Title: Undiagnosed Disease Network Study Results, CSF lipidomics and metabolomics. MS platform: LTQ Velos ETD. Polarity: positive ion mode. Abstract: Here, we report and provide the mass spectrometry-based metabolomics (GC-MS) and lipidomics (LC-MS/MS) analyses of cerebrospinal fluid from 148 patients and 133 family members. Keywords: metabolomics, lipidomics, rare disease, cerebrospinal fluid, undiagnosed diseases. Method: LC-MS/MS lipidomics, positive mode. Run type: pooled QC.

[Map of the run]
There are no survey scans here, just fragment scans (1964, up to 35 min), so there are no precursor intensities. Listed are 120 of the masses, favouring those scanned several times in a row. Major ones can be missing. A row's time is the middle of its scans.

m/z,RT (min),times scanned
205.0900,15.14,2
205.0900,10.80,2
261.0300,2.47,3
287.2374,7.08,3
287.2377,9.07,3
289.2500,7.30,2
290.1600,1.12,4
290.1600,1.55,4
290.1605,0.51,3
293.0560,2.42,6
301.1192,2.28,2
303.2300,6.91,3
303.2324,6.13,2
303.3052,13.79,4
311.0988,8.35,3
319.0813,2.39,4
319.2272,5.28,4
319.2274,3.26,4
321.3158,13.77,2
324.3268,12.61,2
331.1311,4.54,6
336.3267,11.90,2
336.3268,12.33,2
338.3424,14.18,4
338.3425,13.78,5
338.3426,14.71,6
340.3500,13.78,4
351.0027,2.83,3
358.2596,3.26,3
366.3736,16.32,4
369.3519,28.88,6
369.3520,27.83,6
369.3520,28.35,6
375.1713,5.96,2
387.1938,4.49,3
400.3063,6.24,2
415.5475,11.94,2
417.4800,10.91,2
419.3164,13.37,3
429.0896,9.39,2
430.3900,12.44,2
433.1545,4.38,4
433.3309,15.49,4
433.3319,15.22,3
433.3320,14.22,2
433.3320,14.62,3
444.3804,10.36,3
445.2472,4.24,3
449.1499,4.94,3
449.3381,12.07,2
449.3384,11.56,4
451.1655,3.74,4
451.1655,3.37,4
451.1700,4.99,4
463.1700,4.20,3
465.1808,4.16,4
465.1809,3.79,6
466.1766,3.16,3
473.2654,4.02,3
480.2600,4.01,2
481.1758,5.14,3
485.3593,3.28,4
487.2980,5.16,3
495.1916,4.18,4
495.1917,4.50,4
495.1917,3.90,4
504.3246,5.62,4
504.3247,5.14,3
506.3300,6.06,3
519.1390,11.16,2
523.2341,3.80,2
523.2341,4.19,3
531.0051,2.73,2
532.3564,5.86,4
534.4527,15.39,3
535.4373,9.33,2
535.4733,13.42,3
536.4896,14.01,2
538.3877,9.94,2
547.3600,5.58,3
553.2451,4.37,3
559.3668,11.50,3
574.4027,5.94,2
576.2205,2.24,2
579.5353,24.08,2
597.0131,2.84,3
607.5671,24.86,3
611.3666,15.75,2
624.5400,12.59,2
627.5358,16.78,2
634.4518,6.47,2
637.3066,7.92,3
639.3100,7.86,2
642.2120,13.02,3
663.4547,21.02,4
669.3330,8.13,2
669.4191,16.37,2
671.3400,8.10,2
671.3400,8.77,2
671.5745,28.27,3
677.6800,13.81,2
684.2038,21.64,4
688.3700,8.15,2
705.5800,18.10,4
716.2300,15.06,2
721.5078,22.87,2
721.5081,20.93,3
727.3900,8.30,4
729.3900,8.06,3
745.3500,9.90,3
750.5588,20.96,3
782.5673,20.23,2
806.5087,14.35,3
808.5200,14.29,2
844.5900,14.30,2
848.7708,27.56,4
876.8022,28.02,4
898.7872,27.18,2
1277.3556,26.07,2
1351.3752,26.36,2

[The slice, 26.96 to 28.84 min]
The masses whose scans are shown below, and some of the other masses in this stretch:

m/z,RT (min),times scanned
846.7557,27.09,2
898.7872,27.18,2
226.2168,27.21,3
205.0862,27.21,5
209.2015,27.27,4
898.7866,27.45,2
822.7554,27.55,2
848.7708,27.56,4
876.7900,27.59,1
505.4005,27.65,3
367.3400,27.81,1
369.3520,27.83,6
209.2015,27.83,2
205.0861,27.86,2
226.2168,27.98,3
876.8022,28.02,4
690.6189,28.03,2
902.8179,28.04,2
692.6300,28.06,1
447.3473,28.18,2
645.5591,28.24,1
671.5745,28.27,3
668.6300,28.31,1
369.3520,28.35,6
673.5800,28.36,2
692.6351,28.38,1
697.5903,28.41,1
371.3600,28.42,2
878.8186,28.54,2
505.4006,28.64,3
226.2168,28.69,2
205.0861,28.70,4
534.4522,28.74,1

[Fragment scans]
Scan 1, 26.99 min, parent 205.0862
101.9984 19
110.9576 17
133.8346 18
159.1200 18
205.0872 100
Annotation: Ion formula probably C12H13O3+. This scan alone may not settle the call.

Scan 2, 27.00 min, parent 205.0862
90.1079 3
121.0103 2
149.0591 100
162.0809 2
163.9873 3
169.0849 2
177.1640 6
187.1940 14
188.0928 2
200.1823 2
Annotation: Ion formula probably C12H13O3+. (p = 0.51).
Assigned peaks: m/z 149.0591 C9H9O2+ (C3H4O lost)

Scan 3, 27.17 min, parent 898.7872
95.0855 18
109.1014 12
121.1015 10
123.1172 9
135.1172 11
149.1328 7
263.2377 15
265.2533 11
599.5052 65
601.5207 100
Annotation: Level 3: TG 54:5 | C57H100O6 | [M+NH4]+.
Assigned peaks: m/z 95.0855 C7H11+; m/z 109.1014 C8H13+; m/z 121.1015 C9H13+; m/z 123.1172 C9H15+; m/z 135.1172 C10H15+; m/z 149.1328 C11H17+; m/z 263.2377 C18H31O+; m/z 265.2533 C18H33O+; m/z 599.5052 C39H67O4+; m/z 601.5207 C39H69O4+

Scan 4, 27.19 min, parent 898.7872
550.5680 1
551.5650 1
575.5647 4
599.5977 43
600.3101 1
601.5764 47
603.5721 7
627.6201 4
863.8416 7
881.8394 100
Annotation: Ion formula probably C57H104NO6+. This scan alone may not settle the call. Some main peaks are unassigned, so the spectrum may be mixed.

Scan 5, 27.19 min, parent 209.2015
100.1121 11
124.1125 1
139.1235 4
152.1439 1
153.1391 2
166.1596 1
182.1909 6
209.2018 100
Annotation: Ion C13H25N2+, likely [M+H]+ of C13H24N2; structure open. (p = 0.82).
Assigned peaks: m/z 100.1121 C6H14N+; m/z 124.1125 C8H14N+ (C5H11N lost); m/z 139.1235 C8H15N2+ (C5H10 lost); m/z 152.1439 C10H18N+ (C3H7N lost); m/z 153.1391 C9H17N2+ (C4H8 lost); m/z 166.1596 C11H20N+ (C2H5N lost); m/z 182.1909 C12H24N+ (HCN lost); m/z 209.2018 precursor

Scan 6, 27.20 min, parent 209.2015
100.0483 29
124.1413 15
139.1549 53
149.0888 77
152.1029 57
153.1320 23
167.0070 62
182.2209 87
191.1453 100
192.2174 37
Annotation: The ion is C13H25N2+. This scan alone may not settle the call.

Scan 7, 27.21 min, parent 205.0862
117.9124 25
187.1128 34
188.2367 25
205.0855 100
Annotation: Ion formula probably C12H13O3+.

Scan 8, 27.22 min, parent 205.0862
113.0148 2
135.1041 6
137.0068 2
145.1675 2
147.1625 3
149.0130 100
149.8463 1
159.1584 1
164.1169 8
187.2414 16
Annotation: Ion formula probably C12H13O3+. This scan alone may not settle the call. Some main peaks are unassigned, so the spectrum may be mixed.

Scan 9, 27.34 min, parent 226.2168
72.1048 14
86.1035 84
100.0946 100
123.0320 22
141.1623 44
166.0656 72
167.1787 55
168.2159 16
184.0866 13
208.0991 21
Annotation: Ion formula probably C14H28NO+. This scan alone may not settle the call.

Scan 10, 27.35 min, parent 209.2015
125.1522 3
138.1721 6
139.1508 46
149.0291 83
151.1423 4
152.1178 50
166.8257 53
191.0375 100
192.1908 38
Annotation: The ion is C13H25N2+. This scan alone may not settle the call.

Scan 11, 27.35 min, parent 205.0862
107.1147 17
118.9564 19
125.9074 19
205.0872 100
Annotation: Ion formula probably C12H13O3+.

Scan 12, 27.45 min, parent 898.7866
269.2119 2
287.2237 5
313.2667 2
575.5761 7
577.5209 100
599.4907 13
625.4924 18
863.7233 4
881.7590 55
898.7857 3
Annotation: Ion formula probably C57H104NO6+.
Assigned peaks: m/z 575.5761 C39H75O2+; m/z 577.5209 C37H69O4+; m/z 599.4907 C38H65NO4+•; m/z 881.7590 C57H101O6+ (NH3 lost); m/z 898.7857 precursor

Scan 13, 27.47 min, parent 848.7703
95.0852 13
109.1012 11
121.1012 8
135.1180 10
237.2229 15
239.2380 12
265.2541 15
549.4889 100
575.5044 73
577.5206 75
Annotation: [M+NH4]+ of TG 50:2, C53H98O6 (rule-based lipid annotation).
Assigned peaks: m/z 95.0852 C7H11+; m/z 109.1012 C8H13+; m/z 121.1012 C9H13+; m/z 135.1180 C10H15+; m/z 239.2380 C16H31O+; m/z 265.2541 C18H33O+; m/z 549.4889 C35H65O4+; m/z 575.5044 C37H67O4+; m/z 577.5206 C37H69O4+

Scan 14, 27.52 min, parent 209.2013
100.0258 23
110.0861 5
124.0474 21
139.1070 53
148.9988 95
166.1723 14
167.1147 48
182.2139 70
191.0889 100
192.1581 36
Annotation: The ion is C13H25N2+. This scan alone may not settle the call.

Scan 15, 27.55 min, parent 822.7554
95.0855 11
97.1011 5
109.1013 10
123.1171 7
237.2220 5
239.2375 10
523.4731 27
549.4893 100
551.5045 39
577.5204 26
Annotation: Lipid: TG 48:1 (C51H96O6, [M+NH4]+).
Assigned peaks: m/z 95.0855 C7H11+; m/z 97.1011 C7H13+; m/z 109.1013 C8H13+; m/z 123.1171 C9H15+; m/z 237.2220 C16H29O+; m/z 239.2375 C16H31O+; m/z 523.4731 C33H63O4+; m/z 549.4893 C35H65O4+; m/z 551.5045 C35H67O4+; m/z 577.5204 C37H69O4+

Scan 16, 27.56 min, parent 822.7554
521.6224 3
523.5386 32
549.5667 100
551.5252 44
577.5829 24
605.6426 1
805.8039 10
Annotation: The ion is C51H100NO6+. This scan alone may not settle the call.

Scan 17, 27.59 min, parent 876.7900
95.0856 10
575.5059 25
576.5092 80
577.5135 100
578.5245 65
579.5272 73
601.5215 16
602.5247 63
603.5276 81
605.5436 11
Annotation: Small ions: 95.0856 C7H11+.

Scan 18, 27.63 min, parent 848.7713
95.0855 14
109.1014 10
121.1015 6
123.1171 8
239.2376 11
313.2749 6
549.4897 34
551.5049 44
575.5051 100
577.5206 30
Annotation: Lipid: TG 50:2 (C53H98O6, [M+NH4]+).
Assigned peaks: m/z 95.0855 C7H11+; m/z 109.1014 C8H13+; m/z 121.1015 C9H13+; m/z 123.1171 C9H15+; m/z 239.2376 C16H31O+; m/z 313.2749 C19H37O3+; m/z 549.4897 C35H65O4+; m/z 551.5049 C35H67O4+; m/z 575.5051 C37H67O4+; m/z 577.5206 C37H69O4+

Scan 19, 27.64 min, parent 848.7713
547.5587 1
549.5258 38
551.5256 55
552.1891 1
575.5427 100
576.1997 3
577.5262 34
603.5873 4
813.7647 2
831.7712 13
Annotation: Ion formula probably C53H102NO6+.
Assigned peaks: m/z 549.5258 C36H69O3+; m/z 575.5427 C38H71O3+; m/z 831.7712 C53H101NO5+•

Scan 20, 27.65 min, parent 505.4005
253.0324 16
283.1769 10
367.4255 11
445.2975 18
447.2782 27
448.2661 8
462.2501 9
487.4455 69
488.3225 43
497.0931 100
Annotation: Ion formula probably C30H53N2O4+. This scan alone may not settle the call. Some main peaks are unassigned, so the spectrum may be mixed.

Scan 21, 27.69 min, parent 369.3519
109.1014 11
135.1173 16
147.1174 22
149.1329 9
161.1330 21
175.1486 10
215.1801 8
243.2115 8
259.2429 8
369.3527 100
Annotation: The ion is C27H45+. (p = 1.00). Likely class: Steroids and steroid derivatives.
Assigned peaks: m/z 109.1014 C8H13+; m/z 135.1173 C10H15+; m/z 147.1174 C11H15+; m/z 149.1329 C11H17+; m/z 161.1330 C12H17+; m/z 175.1486 C13H19+; m/z 215.1801 C16H23+; m/z 243.2115 C18H27+; m/z 259.2429 C19H31+; m/z 369.3527 precursor

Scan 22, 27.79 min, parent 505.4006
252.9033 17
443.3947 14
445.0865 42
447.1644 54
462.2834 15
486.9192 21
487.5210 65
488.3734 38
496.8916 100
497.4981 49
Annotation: Ion formula probably C30H53N2O4+. This scan alone may not settle the call.

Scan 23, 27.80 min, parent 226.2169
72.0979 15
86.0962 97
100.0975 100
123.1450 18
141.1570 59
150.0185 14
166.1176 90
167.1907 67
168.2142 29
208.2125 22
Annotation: Ion formula probably C14H28NO+.

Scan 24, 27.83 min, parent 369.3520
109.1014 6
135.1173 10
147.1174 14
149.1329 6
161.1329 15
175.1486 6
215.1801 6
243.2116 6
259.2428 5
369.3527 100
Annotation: The ion is C27H45+. (p = 1.00).
Assigned peaks: m/z 109.1014 C8H13+; m/z 135.1173 C10H15+; m/z 147.1174 C11H15+; m/z 149.1329 C11H17+; m/z 161.1329 C12H17+; m/z 175.1486 C13H19+; m/z 215.1801 C16H23+; m/z 243.2116 C18H27+; m/z 259.2428 C19H31+; m/z 369.3527 precursor

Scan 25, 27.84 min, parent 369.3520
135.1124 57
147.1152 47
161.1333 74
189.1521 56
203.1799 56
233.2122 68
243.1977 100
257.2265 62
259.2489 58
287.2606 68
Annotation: Ion formula probably C27H45+. This scan alone may not settle the call. Some main peaks are unassigned, so the spectrum may be mixed.

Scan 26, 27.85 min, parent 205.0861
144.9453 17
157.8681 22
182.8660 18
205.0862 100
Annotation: Ion formula probably C12H13O3+.

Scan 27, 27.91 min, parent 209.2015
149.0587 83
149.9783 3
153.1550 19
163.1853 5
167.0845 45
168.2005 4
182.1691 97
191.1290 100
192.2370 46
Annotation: The ion is C13H25N2+. This scan alone may not settle the call.

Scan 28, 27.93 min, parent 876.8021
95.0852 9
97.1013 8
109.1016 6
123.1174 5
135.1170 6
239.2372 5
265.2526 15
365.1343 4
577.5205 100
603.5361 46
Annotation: [M+NH4]+ of TG 52:2, C55H102O6 (rule-based lipid annotation).
Assigned peaks: m/z 95.0852 C7H11+; m/z 97.1013 C7H13+; m/z 109.1016 C8H13+; m/z 123.1174 C9H15+; m/z 135.1170 C10H15+; m/z 239.2372 C16H31O+; m/z 265.2526 C18H33O+; m/z 577.5205 C37H69O4+; m/z 603.5361 C39H71O4+

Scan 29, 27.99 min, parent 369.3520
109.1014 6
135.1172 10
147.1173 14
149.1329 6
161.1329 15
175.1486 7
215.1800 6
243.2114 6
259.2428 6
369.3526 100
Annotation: The ion is C27H45+. (p = 1.00). Likely class: Steroids and steroid derivatives.
Assigned peaks: m/z 109.1014 C8H13+; m/z 135.1172 C10H15+; m/z 147.1173 C11H15+; m/z 149.1329 C11H17+; m/z 161.1329 C12H17+; m/z 175.1486 C13H19+; m/z 215.1800 C16H23+; m/z 243.2114 C18H27+; m/z 259.2428 C19H31+; m/z 369.3526 precursor

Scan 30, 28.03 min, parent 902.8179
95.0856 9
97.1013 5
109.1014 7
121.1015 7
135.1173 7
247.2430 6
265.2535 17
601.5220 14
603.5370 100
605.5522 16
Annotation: Level 3: TG 54:3 | C57H104O6 | [M+NH4]+.
Assigned peaks: m/z 95.0856 C7H11+; m/z 97.1013 C7H13+; m/z 109.1014 C8H13+; m/z 121.1015 C9H13+; m/z 135.1173 C10H15+; m/z 247.2430 C18H31+; m/z 265.2535 C18H33O+; m/z 601.5220 C39H69O4+; m/z 603.5370 C39H71O4+; m/z 605.5522 C39H73O4+

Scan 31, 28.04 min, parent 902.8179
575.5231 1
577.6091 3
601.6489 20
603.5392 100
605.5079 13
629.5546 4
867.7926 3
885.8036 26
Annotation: triacylglycerol; TG 54:3; C57H104O6; [M+NH4]+.

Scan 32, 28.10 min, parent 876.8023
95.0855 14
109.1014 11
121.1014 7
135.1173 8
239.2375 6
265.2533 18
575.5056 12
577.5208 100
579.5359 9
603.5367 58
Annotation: Lipid: TG 52:2 (C55H102O6, [M+NH4]+). Only the total of carbons and double bonds is known.
Assigned peaks: m/z 95.0855 C7H11+; m/z 109.1014 C8H13+; m/z 121.1014 C9H13+; m/z 135.1173 C10H15+; m/z 239.2375 C16H31O+; m/z 265.2533 C18H33O+; m/z 575.5056 C37H67O4+; m/z 577.5208 C37H69O4+; m/z 579.5359 C37H71O4+; m/z 603.5367 C39H71O4+

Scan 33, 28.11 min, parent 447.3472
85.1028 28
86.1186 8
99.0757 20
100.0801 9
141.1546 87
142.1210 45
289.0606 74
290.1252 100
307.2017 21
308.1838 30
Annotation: Ion formula probably C28H47O4+. This scan alone may not settle the call. Some main peaks are unassigned, so the spectrum may be mixed.

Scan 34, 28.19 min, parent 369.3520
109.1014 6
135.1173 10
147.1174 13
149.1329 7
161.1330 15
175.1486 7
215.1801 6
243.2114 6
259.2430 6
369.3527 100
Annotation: The ion is C27H45+. (p = 1.00). Likely class: Steroids and steroid derivatives.
Assigned peaks: m/z 109.1014 C8H13+; m/z 135.1173 C10H15+; m/z 147.1174 C11H15+; m/z 149.1329 C11H17+; m/z 161.1330 C12H17+; m/z 175.1486 C13H19+; m/z 215.1801 C16H23+; m/z 243.2114 C18H27+; m/z 259.2430 C19H31+; m/z 369.3527 precursor

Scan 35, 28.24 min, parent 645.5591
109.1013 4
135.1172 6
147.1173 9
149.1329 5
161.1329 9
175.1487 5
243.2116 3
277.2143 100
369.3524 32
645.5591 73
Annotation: Tentatively the lipid CE 16:1 (C43H74O2, [M+Na]+). (p = 0.62).
Assigned peaks: m/z 109.1013 C8H13+; m/z 135.1172 C10H15+; m/z 147.1173 C11H15+; m/z 149.1329 C11H17+; m/z 161.1329 C12H17+; m/z 175.1487 C13H19+; m/z 277.2143 C16H30NaO2+; m/z 369.3524 C27H45+; m/z 645.5591 precursor

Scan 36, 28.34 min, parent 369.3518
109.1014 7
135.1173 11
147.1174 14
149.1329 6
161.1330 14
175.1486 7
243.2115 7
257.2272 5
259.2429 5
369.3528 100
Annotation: The ion is C27H45+. (p = 1.00). Likely class: Steroids and steroid derivatives.
Assigned peaks: m/z 109.1014 C8H13+; m/z 135.1173 C10H15+; m/z 147.1174 C11H15+; m/z 149.1329 C11H17+; m/z 161.1330 C12H17+; m/z 175.1486 C13H19+; m/z 243.2115 C18H27+; m/z 257.2272 C19H29+; m/z 259.2429 C19H31+; m/z 369.3528 precursor

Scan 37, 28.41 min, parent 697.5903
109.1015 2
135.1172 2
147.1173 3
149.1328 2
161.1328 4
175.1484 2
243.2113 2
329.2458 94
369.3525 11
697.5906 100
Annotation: Ion C47H78NaO2+, likely [M+Na]+ of C47H78O2; structure open. (p = 0.95). Likely class: Steroids and steroid derivatives.
Assigned peaks: m/z 161.1328 C12H17+; m/z 329.2458 C20H34NaO2+; m/z 369.3525 C27H45+; m/z 697.5906 precursor

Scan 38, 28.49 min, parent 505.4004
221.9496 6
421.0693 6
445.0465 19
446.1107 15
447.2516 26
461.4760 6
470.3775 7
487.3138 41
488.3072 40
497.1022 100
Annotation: Ion formula probably C30H53N2O4+. This scan alone may not settle the call.

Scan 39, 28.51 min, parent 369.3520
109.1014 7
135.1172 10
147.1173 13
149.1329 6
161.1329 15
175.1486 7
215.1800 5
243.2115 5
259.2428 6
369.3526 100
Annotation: The ion is C27H45+. (p = 1.00). Likely class: Steroids and steroid derivatives.
Assigned peaks: m/z 109.1014 C8H13+; m/z 135.1172 C10H15+; m/z 147.1173 C11H15+; m/z 149.1329 C11H17+; m/z 161.1329 C12H17+; m/z 175.1486 C13H19+; m/z 215.1800 C16H23+; m/z 243.2115 C18H27+; m/z 259.2428 C19H31+; m/z 369.3526 precursor

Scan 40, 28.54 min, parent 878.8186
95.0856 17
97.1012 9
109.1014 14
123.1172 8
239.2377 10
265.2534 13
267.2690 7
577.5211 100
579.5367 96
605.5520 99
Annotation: [M+NH4]+ of TG 52:1, C55H104O6 (rule-based lipid annotation).
Assigned peaks: m/z 95.0856 C7H11+; m/z 97.1012 C7H13+; m/z 109.1014 C8H13+; m/z 123.1172 C9H15+; m/z 239.2377 C16H31O+; m/z 265.2534 C18H33O+; m/z 267.2690 C18H35O+; m/z 577.5211 C37H69O4+; m/z 579.5367 C37H71O4+; m/z 605.5520 C39H73O4+

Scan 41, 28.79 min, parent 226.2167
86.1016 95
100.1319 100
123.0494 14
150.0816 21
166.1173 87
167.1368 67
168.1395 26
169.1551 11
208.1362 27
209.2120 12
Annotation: The ion is C14H28NO+. This scan alone may not settle the call. Some main peaks are unassigned, so the spectrum may be mixed.

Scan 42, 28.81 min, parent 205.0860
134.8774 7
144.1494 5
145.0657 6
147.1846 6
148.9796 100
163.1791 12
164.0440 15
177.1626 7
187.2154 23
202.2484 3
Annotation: The ion is C12H13O3+. This scan alone may not settle the call. Some main peaks are unassigned, so the spectrum may be mixed.

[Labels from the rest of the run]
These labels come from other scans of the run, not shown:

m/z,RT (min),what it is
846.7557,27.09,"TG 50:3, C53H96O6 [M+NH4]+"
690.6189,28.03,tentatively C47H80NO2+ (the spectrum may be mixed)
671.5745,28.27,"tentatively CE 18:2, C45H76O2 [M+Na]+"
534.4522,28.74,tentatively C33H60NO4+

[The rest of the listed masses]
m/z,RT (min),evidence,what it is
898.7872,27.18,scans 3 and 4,"TG 54:5, C57H100O6 [M+NH4]+"
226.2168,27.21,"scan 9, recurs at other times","tentatively C14H28NO+ (perhaps background, or a peak's tail)"
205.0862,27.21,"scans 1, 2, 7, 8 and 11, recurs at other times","tentatively C12H13O3+ (perhaps background, or a peak's tail)"
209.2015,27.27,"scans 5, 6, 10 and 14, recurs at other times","probably C13H24N2 [M+H]+ (perhaps background, or a peak's tail)"
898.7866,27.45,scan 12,tentatively C57H104NO6+
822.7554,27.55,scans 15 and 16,"TG 48:1, C51H96O6 [M+NH4]+"
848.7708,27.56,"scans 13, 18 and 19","TG 50:2, C53H98O6 [M+NH4]+"
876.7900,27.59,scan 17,unknown
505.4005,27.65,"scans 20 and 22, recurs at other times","tentatively C30H53N2O4+ (the spectrum may be mixed) (perhaps background, or a peak's tail)"
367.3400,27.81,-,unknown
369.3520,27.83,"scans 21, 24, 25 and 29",C27H45+
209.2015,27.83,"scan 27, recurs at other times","probably C13H25N2+ (perhaps background, or a peak's tail)"
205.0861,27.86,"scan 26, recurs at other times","tentatively C12H13O3+ (perhaps background, or a peak's tail)"
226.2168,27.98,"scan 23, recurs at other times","tentatively C14H28NO+ (perhaps background, or a peak's tail)"
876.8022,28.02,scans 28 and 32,"TG 52:2, C55H102O6 [M+NH4]+"
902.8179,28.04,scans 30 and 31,"TG 54:3, C57H104O6 [M+NH4]+"
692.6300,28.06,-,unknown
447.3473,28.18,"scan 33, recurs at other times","tentatively C28H47O4+ (the spectrum may be mixed) (perhaps background, or a peak's tail)"
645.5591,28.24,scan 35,"tentatively CE 16:1, C43H74O2 [M+Na]+"
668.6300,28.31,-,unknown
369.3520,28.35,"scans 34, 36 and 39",C27H45+
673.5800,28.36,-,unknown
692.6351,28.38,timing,probably [M+NH4]+ of the molecule that gives 697.5903 (C47H78O2)
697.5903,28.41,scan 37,probably C47H78O2 [M+Na]+
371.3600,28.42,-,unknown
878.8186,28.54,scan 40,"TG 52:1, C55H104O6 [M+NH4]+"
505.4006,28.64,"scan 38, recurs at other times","tentatively C30H53N2O4+ (perhaps background, or a peak's tail)"
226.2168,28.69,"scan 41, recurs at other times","probably C14H28NO+ (the spectrum may be mixed) (perhaps background, or a peak's tail)"
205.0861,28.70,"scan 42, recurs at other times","probably C12H13O3+ (the spectrum may be mixed) (perhaps background, or a peak's tail)"

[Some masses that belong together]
- At 28.41 min, 2 masses probably come from one molecule, C47H78O2: 697.5903 [M+Na]+ and 692.6351 [M+NH4]+.